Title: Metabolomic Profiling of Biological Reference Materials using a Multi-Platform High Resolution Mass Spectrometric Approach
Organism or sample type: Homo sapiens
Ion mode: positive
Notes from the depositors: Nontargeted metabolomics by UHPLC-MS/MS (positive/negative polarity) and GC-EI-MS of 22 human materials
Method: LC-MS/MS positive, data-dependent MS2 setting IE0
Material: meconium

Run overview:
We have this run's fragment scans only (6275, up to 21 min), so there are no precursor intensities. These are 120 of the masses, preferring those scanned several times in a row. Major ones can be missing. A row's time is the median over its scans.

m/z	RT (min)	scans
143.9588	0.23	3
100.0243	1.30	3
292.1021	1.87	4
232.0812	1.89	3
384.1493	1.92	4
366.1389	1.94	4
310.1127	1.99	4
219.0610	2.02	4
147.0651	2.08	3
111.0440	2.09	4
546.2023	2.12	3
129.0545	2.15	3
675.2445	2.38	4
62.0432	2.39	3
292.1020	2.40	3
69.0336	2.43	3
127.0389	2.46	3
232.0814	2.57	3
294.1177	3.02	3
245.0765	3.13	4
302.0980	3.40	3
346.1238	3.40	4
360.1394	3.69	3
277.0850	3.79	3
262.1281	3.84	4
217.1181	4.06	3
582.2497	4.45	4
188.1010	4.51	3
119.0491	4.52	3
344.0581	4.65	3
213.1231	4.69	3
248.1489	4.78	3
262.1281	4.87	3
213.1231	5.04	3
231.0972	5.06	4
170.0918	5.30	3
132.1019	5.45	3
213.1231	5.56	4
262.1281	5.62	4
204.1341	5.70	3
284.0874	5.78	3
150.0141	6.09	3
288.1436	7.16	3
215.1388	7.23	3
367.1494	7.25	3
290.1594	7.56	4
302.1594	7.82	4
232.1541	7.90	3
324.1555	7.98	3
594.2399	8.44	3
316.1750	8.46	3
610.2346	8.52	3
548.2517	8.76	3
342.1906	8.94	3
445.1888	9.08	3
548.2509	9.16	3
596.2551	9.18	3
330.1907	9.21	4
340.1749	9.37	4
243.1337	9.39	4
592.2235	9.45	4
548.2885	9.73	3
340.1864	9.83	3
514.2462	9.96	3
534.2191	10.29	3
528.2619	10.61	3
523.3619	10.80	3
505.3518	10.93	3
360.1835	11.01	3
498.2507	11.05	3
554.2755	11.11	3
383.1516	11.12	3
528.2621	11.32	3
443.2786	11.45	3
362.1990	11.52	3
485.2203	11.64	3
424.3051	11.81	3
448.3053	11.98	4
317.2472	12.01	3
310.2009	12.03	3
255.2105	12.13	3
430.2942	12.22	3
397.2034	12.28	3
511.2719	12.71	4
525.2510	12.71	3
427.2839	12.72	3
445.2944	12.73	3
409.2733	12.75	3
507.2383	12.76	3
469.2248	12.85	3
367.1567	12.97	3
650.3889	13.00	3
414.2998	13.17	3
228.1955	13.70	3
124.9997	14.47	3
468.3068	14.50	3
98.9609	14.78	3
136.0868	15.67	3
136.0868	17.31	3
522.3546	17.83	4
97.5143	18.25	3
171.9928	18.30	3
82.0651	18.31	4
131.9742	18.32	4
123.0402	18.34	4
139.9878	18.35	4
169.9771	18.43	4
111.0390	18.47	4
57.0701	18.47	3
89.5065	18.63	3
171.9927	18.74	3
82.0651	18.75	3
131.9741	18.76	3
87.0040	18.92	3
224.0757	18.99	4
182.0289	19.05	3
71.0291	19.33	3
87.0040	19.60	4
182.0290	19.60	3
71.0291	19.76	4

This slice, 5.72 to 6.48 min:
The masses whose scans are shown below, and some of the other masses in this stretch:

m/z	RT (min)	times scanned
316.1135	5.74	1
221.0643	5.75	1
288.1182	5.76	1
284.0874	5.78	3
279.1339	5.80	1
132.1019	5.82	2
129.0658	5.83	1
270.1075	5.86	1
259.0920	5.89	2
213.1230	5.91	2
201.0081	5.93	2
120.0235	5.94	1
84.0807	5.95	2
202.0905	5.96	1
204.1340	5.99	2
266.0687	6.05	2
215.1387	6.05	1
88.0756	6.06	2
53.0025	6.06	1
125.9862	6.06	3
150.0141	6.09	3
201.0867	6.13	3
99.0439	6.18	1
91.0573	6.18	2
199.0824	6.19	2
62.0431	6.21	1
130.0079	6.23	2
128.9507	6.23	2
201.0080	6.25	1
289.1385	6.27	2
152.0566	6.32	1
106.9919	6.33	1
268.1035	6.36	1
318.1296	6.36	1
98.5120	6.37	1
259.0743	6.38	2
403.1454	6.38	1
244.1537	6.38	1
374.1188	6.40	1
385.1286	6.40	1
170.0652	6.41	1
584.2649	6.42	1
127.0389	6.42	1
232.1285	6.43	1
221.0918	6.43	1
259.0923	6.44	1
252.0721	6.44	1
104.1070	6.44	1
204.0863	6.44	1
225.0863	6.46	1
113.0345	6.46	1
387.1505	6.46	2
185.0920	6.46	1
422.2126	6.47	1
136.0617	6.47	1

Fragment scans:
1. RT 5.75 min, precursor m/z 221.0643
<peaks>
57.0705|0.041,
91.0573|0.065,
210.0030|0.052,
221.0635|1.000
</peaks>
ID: Ion formula C7H10N4NaO3+; adduct and structure open. Another ion of the same compound would help confirm this.

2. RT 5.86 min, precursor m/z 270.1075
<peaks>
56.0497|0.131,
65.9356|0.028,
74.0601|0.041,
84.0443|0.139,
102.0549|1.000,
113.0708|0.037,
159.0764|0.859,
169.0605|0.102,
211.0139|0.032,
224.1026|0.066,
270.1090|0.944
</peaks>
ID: Tentative formulas, best first: C11H16N3O5+ 0.70. The first would be C11H15N3O5 as [M+H]+. Under C11H16N3O5+: peaks explained: 224.1026 C10H14N3O3+, 169.0605 C7H9N2O3+, 159.0764 C6H11N2O3+, 102.0549 C4H8NO2+, 84.0443 C4H6NO+, 74.0601 C3H8NO+, 56.0497 C3H6N+. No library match.

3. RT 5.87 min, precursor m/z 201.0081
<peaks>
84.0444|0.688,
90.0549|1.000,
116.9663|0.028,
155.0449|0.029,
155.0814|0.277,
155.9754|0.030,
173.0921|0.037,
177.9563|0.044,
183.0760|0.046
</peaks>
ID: Likely inorganic or metal-containing ion. A better scan would help confirm this.

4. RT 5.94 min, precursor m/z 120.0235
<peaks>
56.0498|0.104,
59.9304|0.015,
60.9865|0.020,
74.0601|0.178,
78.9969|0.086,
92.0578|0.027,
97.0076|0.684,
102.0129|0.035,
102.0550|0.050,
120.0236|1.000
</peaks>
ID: No confident formula. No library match.

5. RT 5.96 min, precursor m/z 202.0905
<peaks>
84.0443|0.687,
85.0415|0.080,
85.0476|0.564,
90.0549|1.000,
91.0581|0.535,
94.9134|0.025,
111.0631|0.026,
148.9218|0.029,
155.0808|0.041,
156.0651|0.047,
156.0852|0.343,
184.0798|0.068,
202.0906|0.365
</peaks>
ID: Ion formula C8H13N2O4+; adduct and structure open. The selected precursor is its M+1 isotope peak.

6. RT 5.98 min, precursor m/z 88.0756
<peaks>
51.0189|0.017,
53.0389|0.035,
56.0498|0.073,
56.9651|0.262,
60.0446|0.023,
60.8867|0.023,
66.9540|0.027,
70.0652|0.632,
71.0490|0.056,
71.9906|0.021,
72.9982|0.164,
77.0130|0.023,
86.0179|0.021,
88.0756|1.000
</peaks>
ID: Ion formula probably C4H10NO+. Another ion of the same compound would help confirm this.
Peak formulas, by exact mass:
88.0756 = C4H10NO+ (precursor)
71.0490 = C4H7O+ (NH3 lost)
70.0652 = C4H8N+ (H2O lost)
56.0498 = C3H6N+ (CH4O lost)
53.0389 = C4H5+ (H2O + NH3 lost)

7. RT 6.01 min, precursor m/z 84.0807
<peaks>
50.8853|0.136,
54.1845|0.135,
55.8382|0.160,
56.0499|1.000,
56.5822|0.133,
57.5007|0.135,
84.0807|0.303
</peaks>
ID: Ion formula C5H10N+; adduct and structure open. A better scan would help confirm this.
Peak formulas, by exact mass:
84.0807 = C5H10N+ (precursor)
56.0499 = C3H6N+ (C2H4 lost)

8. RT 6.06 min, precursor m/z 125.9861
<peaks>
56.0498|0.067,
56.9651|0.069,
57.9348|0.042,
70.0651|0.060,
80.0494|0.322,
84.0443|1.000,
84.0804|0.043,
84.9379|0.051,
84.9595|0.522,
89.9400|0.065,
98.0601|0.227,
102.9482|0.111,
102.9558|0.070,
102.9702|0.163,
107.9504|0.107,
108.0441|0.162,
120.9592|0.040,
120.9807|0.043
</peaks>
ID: Likely inorganic or metal-containing ion.

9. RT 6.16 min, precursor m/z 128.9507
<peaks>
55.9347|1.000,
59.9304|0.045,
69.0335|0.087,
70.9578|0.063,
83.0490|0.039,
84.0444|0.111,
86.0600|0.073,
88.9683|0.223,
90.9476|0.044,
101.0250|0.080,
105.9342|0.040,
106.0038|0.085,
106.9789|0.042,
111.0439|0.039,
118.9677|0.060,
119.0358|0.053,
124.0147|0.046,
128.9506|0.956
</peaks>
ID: Likely inorganic or metal-containing ion.

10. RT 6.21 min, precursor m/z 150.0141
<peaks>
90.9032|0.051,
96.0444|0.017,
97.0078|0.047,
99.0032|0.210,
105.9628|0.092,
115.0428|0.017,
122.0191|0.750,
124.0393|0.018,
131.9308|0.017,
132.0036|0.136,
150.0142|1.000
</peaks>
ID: Mass differences fit H2O to 132.0036, CO to 122.0191. No confident formula. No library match.

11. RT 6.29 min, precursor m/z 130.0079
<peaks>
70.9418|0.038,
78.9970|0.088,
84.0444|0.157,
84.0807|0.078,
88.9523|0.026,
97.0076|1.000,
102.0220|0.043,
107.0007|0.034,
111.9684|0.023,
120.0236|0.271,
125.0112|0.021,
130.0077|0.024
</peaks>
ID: Likely aluminium adduct ion: AlC3H5NO3+.

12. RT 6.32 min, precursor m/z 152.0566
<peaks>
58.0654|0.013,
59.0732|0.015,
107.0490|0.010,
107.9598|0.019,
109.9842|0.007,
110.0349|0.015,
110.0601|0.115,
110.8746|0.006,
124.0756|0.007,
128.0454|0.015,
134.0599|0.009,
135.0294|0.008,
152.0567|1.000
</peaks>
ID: Ion formula C5H6N5O+; adduct and structure open.

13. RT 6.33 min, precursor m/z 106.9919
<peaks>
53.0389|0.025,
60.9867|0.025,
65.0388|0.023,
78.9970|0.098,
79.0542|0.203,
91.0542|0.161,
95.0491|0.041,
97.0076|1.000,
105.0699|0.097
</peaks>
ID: Likely aluminium adduct ion: AlCH4O4+.

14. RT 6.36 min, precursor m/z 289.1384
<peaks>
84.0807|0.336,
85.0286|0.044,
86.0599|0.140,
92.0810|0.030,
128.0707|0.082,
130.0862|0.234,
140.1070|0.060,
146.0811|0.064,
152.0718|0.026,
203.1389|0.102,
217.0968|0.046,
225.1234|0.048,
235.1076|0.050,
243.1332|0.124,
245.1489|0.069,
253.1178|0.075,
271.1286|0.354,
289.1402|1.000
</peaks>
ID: C12H21N2O6+; most likely C12H20N2O6 as [M+H]+. No structure assigned. A better scan would help confirm this.
Chance of each structure for C12H20N2O6 [M+H]+:
4-[6-(2,3,4-trihydroxybutyl)pyrazin-2-yl]butane-1,2,3-triol, OCC(O)C(O)Cc1cncc(CC(O)C(O)CO)n1 0.09
1-[5-(3,4-dihydroxybutyl)pyrazin-2-yl]butane-1,2,3,4-tetrol, OCC(O)CCc1cnc(C(O)C(O)C(O)CO)cn1 0.06
4-[5-(2,3,4-trihydroxybutyl)pyrazin-2-yl]butane-1,2,3-triol, OCC(O)C(O)Cc1cnc(CC(O)C(O)CO)cn1 (in silico) 0.04
not listed 0.81
Peak formulas, by exact mass:
289.1402 = C12H21N2O6+ (precursor)
271.1286 = C12H19N2O5+ (H2O lost)
253.1178 = C12H17N2O4+ (2 H2O lost)
245.1489 = C11H21N2O4+ (CO2 lost)
243.1332 = C11H19N2O4+ (CH2O2 lost)
235.1076 = C12H15N2O3+ (3 H2O lost)
225.1234 = C11H17N2O3+ (CH2O2 + H2O lost)
217.0968 = C12H13N2O2+
203.1389 = C9H19N2O3+ (C3H2O3 lost)
146.0811 = C6H12NO3+
140.1070 = C8H14NO+
130.0862 = C6H12NO2+
128.0707 = C6H10NO2+
86.0599 = C4H8NO+
85.0286 = C4H5O2+
84.0807 = C5H10N+

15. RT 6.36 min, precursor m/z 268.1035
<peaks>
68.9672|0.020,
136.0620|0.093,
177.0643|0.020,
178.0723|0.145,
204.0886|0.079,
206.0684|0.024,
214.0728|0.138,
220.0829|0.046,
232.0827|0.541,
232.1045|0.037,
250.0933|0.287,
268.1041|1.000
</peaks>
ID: Likely Formycin-A, Nc1ncnc2c(C3OC(CO)C(O)C3O)n[nH]c12 (C10H13N5O4, [M+H]+). Class: Pteridines and derivatives.
Chance of each structure for C10H13N5O4 [M+H]+:
Formycin-A, Nc1ncnc2c(C3OC(CO)C(O)C3O)n[nH]c12 0.75
2-(6-amino-3H-purin-2-yl)-5-(hydroxymethyl)oxolane-3,4-diol, Nc1nc(C2OC(CO)C(O)C2O)[nH]c2ncnc1-2 0.06
2-(6-amino-7H-purin-2-yl)oxane-3,4,5-triol, Nc1nc(C2OCC(O)C(O)C2O)nc2nc[nH]c12 0.05
2-amino-6-(1,2,4-trihydroxybutyl)-3H-pteridin-4-one, Nc1nc2ncc(C(O)C(O)CCO)nc2c(=O)[nH]1 0.03
not listed 0.11
Peak formulas, by exact mass:
268.1041 = C10H14N5O4+ (precursor)
250.0933 = C10H12N5O3+ (H2O lost)
232.0827 = C10H10N5O2+ (2 H2O lost)
220.0829 = C9H10N5O2+ (CH4O2 lost)
214.0728 = C10H8N5O+ (3 H2O lost)
204.0886 = C9H10N5O+ (CH2O2 + H2O lost)
178.0723 = C7H8N5O+ (C3H6O3 lost)
136.0620 = C5H6N5+ (piece *c1n[nH]c2c(N)ncnc12)

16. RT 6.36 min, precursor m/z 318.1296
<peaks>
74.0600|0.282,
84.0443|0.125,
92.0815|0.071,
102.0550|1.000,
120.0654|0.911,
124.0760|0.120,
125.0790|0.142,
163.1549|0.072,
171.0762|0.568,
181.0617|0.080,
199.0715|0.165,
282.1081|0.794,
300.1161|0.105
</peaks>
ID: C12H20N3O7+; most likely C12H19N3O7 as [M+H]+. No structure assigned.
Peak formulas, by exact mass:
282.1081 = C12H16N3O5+ (2 H2O lost)
199.0715 = C8H11N2O4+
181.0617 = C8H9N2O3+
171.0762 = C7H11N2O3+
124.0760 = C7H10NO+
120.0654 = C4H10NO3+
102.0550 = C4H8NO2+
84.0443 = C4H6NO+
74.0600 = C3H8NO+

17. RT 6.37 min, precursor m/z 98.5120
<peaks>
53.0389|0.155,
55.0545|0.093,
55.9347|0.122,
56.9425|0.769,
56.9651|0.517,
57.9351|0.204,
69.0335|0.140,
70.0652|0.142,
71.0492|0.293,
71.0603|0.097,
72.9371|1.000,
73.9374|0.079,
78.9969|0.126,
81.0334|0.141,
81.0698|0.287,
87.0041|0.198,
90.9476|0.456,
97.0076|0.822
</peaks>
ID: No confident formula. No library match.

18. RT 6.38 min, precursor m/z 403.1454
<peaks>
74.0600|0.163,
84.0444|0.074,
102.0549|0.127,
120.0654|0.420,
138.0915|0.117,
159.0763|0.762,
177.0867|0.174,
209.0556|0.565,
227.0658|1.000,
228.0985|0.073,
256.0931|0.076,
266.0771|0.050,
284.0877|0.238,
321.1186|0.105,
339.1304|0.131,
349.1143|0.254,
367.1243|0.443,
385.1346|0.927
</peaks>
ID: C15H23N4O9+; most likely C15H22N4O9 as [M+H]+. No structure assigned.
Peak formulas, by exact mass:
385.1346 = C15H21N4O8+ (H2O lost)
367.1243 = C15H19N4O7+ (2 H2O lost)
349.1143 = C15H17N4O6+ (3 H2O lost)
339.1304 = C14H19N4O6+ (CH2O2 + H2O lost)
284.0877 = C11H14N3O6+
266.0771 = C11H12N3O5+
256.0931 = C10H14N3O5+
228.0985 = C9H14N3O4+
227.0658 = C9H11N2O5+
209.0556 = C9H9N2O4+
177.0867 = C6H13N2O4+
159.0763 = C6H11N2O3+
138.0915 = C8H12NO+
120.0654 = C4H10NO3+
102.0549 = C4H8NO2+
84.0444 = C4H6NO+
74.0600 = C3H8NO+

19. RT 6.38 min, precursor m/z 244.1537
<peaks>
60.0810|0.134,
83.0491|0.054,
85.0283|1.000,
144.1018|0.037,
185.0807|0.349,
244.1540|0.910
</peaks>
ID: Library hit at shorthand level: CAR 5:1 | C12H22NO4 | [M]+.
Peak formulas, by exact mass:
244.1540 = C12H22NO4+ (precursor)
185.0807 = C9H13O4+ (C3H9N lost)
144.1018 = C7H14NO2+
85.0283 = C4H5O2+
83.0491 = C5H7O+
60.0810 = C3H10N+

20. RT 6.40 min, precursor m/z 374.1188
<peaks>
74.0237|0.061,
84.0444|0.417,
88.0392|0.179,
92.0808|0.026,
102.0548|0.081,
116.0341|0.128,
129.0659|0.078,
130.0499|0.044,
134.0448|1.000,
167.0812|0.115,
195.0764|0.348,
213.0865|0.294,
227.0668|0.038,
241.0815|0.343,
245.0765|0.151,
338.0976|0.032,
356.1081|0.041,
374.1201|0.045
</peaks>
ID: C14H20N3O9+; most likely C14H19N3O9 as [M+H]+. No structure assigned.
Chance of each structure:
Glu-Glu-Asp, NC(CCC(=O)O)C(=O)NC(CCC(=O)O)C(=O)NC(CC(=O)O)C(=O)O as [M+H-H2O]+ 0.11
O=C(O)CCC(NC(=O)C1CCC(=O)N1)C(=O)NC(CC(=O)O)C(=O)O as [M+H]+ (in silico) 0.10
not listed 0.79
Peak formulas, by exact mass:
374.1201 = C14H20N3O9+ (precursor)
356.1081 = C14H18N3O8+ (H2O lost)
245.0765 = C9H13N2O6+
241.0815 = C10H13N2O5+
213.0865 = C9H13N2O4+
195.0764 = C9H11N2O3+
167.0812 = C8H11N2O2+
134.0448 = C4H8NO4+
130.0499 = C5H8NO3+
129.0659 = C5H9N2O2+
116.0341 = C4H6NO3+
102.0548 = C4H8NO2+
88.0392 = C3H6NO2+
84.0444 = C4H6NO+
74.0237 = C2H4NO2+

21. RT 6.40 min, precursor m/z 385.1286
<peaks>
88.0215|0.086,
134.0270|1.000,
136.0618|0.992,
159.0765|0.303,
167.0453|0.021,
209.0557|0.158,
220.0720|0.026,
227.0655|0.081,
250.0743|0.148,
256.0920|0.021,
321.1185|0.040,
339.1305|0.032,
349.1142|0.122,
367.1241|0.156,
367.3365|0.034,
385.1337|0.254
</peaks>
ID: Formula C14H20N6O5S, ion [M+H]+. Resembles S-adenosylhomocysteine (Nc1ncnc2c1ncn2C1OC(CSCCC(N)C(=O)O)C(O)C1O) but not peak for peak; possibly an isomer.
Peak formulas, by exact mass:
250.0743 = C9H16NO5S+
136.0618 = C5H6N5+
134.0270 = C4H8NO2S+
88.0215 = C3H6NS+

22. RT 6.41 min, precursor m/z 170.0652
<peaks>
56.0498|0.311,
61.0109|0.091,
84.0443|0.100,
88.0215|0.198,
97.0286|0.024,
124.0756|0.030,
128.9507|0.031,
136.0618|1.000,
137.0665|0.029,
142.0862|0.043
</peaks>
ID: Low-mass fragments fit 84.0443 C4H6NO+, 56.0498 C3H6N+. No confident formula. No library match.

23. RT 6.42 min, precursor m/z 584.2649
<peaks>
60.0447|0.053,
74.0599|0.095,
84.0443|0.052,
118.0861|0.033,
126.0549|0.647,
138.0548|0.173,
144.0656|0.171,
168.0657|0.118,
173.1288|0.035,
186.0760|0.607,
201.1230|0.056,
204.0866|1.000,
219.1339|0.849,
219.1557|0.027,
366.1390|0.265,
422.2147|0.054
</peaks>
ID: C23H42N3O14+; most likely C23H41N3O14 as [M+H]+. No structure assigned.
Peak formulas, by exact mass:
366.1390 = C14H24NO10+
219.1339 = C9H19N2O4+
204.0866 = C8H14NO5+
201.1230 = C9H17N2O3+
186.0760 = C8H12NO4+
168.0657 = C8H10NO3+
144.0656 = C6H10NO3+
138.0548 = C7H8NO2+
126.0549 = C6H8NO2+
84.0443 = C4H6NO+
74.0599 = C3H8NO+
60.0447 = C2H6NO+

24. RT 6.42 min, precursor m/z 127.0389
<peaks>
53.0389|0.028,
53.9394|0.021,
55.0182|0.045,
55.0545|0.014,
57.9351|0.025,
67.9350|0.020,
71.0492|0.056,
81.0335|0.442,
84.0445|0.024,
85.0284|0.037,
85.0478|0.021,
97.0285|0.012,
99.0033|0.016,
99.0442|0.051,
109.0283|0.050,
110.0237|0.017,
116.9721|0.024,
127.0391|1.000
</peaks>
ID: Ion formula C6H7O3+; adduct and structure open. Possibly formed in the source.
Peak formulas, by exact mass:
127.0391 = C6H7O3+ (precursor)
109.0283 = C6H5O2+ (H2O lost)
99.0442 = C5H7O2+ (CO lost)
85.0284 = C4H5O2+ (C2H2O lost)
81.0335 = C5H5O+ (CH2O2 lost)
71.0492 = C4H7O+ (C2O2 lost)
55.0182 = C3H3O+ (C3H4O2 lost)
53.0389 = C4H5+ (C2H2O3 lost)

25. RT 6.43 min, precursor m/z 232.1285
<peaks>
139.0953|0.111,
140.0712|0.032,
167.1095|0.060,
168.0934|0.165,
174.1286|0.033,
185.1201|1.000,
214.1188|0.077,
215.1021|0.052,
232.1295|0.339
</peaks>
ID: Ion formula probably C9H18N3O4+. Another ion of the same compound would help confirm this. Some main peaks are unassigned, so the spectrum may be mixed.

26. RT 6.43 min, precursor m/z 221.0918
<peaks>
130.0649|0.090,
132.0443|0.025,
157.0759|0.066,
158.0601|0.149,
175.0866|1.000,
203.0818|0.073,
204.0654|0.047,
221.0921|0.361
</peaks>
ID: C11H13N2O3+; most likely C11H12N2O3 as [M+H]+. No structure assigned. Class: Indoles and derivatives.
Chance of each structure for C11H12N2O3 [M+H]+:
Oxindolylalanine, NC(CC1C(=O)Nc2ccccc21)C(=O)O 0.59
O=C(O)C1CC2c3ccccc3NOC2N1 0.04
2-(3-amino-2-oxo-3,4-dihydro-1H-quinolin-4-yl)acetic acid, NC1C(=O)Nc2ccccc2C1CC(=O)O 0.04
O=C(O)C1CC2(O)c3ccccc3NC2N1 0.03
not listed 0.30
Peak formulas, by exact mass:
221.0921 = C11H13N2O3+ (precursor)
204.0654 = C11H10NO3+ (NH3 lost)
203.0818 = C11H11N2O2+ (H2O lost)
175.0866 = C10H11N2O+ (CH2O2 lost)
158.0601 = C10H8NO+ (CH5NO2 lost)
157.0759 = C10H9N2+ (CH2O2 + H2O lost)
130.0649 = C9H8N+ (C2H5NO3 lost)

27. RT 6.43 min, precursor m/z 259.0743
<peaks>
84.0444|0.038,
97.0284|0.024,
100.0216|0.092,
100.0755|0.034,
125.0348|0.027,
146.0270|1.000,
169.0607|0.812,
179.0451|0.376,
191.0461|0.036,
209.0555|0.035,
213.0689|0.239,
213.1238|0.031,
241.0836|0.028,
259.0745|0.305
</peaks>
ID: Ion formula probably C10H15N2O4S+. A better scan would help confirm this.
Peak formulas, by exact mass:
259.0745 = C10H15N2O4S+ (precursor)
213.0689 = C9H13N2O2S+ (CH2O2 lost)
179.0451 = C8H7N2O3+
169.0607 = C7H9N2O3+ (C3H6OS lost)
146.0270 = C5H8NO2S+
100.0216 = C4H6NS+

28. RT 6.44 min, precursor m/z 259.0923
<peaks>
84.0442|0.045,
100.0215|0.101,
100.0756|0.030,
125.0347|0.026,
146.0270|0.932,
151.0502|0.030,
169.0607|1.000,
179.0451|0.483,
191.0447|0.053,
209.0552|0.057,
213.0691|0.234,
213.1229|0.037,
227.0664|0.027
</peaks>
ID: Ion formula probably C10H15N2O6+.
Peak formulas, by exact mass:
209.0552 = C9H9N2O4+
191.0447 = C9H7N2O3+
179.0451 = C8H7N2O3+
169.0607 = C7H9N2O3+ (C3H6O3 lost)
84.0442 = C4H6NO+

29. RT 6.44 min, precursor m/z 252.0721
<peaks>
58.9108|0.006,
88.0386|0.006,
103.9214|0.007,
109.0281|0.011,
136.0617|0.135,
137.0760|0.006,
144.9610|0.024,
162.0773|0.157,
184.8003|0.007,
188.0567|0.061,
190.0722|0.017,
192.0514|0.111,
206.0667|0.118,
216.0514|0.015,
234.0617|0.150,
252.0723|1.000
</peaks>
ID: C9H10N5O4+; most likely C9H9N5O4 as [M+H]+. No structure assigned.
Chance of each structure for C9H9N5O4 [M+H]+:
2-(9H-purin-6-ylamino)butanedioic acid, O=C(O)CC(Nc1ncnc2[nH]cnc12)C(=O)O 0.40
not listed 0.60
Peak formulas, by exact mass:
252.0723 = C9H10N5O4+ (precursor)
234.0617 = C9H8N5O3+ (H2O lost)
216.0514 = C9H6N5O2+ (2 H2O lost)
206.0667 = C8H8N5O2+ (CH2O2 lost)
192.0514 = C7H6N5O2+ (C2H4O2 lost)
190.0722 = C8H8N5O+ (CH2O3 lost)
188.0567 = C8H6N5O+ (CH2O2 + H2O lost)
162.0773 = C7H8N5+ (C2H2O4 lost)
136.0617 = C5H6N5+
109.0281 = C6H5O2+

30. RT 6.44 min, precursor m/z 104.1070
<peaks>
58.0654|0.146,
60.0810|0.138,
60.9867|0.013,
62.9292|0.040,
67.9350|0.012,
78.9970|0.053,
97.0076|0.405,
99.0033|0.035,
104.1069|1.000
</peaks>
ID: Ion formula C5H14NO+; adduct and structure open.

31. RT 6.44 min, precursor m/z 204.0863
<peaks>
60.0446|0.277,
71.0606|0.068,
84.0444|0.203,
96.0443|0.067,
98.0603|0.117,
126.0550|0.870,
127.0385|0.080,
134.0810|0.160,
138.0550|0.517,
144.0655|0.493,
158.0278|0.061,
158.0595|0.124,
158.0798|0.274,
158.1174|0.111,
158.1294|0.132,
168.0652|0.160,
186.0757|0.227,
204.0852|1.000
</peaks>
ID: Likely N-acetylglucosamine, CC(=O)NC1C(O)OC(CO)C(O)C1O or a close isomer (C8H15NO6, [M+H-H2O]+).
Chance of each structure for C8H15NO6 [M+H-H2O]+:
N-acetylglucosamine, CC(=O)NC1C(O)OC(CO)C(O)C1O 0.22
N-Acetyl-D-Mannosamine, CC(=O)NC(C=O)C(O)C(O)C(O)CO 0.05
not listed 0.73
Peak formulas, by exact mass:
204.0852 = C8H14NO5+ (precursor)
186.0757 = C8H12NO4+ (H2O lost)
168.0652 = C8H10NO3+ (2 H2O lost)
144.0655 = C6H10NO3+ (C2H4O2 lost)
138.0550 = C7H8NO2+
134.0810 = C5H12NO3+ (C3H2O2 lost)
127.0385 = C6H7O3+ (C2H7NO2 lost)
126.0550 = C6H8NO2+ (C2H6O3 lost)
98.0603 = C5H8NO+
96.0443 = C5H6NO+
84.0444 = C4H6NO+
60.0446 = C2H6NO+

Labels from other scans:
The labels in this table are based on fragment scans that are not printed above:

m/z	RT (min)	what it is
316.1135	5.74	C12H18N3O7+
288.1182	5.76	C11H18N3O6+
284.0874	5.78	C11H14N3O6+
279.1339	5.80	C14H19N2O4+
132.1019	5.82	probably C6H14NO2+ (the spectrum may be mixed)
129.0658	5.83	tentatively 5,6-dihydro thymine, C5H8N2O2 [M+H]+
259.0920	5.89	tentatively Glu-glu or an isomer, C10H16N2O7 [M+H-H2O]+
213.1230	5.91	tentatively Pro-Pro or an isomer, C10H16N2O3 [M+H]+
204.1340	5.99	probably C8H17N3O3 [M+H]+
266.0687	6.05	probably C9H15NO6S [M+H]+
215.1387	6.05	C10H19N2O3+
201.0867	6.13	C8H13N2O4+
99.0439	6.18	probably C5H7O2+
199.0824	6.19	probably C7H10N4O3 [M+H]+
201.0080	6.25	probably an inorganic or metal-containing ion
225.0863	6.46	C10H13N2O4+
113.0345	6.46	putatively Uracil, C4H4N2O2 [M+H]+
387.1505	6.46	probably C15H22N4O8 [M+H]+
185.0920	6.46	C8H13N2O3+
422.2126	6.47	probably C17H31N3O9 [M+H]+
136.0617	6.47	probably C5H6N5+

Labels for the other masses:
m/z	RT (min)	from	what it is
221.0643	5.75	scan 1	probably C7H10N4NaO3+
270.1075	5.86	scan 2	no label
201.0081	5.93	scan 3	probably an inorganic or metal-containing ion
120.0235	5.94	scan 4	no label
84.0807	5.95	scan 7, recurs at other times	probably C5H10N+ (perhaps background, or a peak's tail)
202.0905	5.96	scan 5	perhaps an isotope peak of C8H13N2O4+
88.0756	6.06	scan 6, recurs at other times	tentatively C4H10NO+ (perhaps background, or a peak's tail)
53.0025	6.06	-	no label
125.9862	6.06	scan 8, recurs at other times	probably an inorganic or metal-containing ion (perhaps background, or a peak's tail)
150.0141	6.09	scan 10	no label
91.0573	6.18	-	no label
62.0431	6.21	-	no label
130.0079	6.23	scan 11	probably an aluminium adduct ion
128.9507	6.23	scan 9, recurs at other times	probably an inorganic or metal-containing ion (perhaps background, or a peak's tail)
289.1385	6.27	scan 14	probably C12H20N2O6 [M+H]+
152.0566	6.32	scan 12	probably C5H6N5O+
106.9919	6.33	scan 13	probably an aluminium adduct ion
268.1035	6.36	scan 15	likely Formycin-A, C10H13N5O4 [M+H]+
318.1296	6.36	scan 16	probably C12H19N3O7 [M+H]+
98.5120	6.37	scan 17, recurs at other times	no label (perhaps background, or a peak's tail)
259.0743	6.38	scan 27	tentatively C10H15N2O4S+
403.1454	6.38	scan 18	probably C15H22N4O9 [M+H]+
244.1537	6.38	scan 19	putatively CAR 5:1, C12H22NO4 [M]+
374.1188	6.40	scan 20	probably C14H19N3O9 [M+H]+
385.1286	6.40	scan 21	tentatively S-adenosylhomocysteine or an isomer, C14H20N6O5S [M+H]+
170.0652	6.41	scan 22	no label
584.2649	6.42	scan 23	probably C23H41N3O14 [M+H]+
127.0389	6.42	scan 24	C6H7O3+
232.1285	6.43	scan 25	tentatively C9H18N3O4+ (the spectrum may be mixed)
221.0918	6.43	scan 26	probably C11H12N2O3 [M+H]+
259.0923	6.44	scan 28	tentatively C10H15N2O6+
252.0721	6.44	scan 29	probably C9H9N5O4 [M+H]+
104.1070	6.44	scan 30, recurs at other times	probably C5H14NO+ (perhaps background, or a peak's tail)
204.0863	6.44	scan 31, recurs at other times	likely N-acetylglucosamine or an isomer, C8H15NO6 [M+H-H2O]+ (perhaps background, or a peak's tail)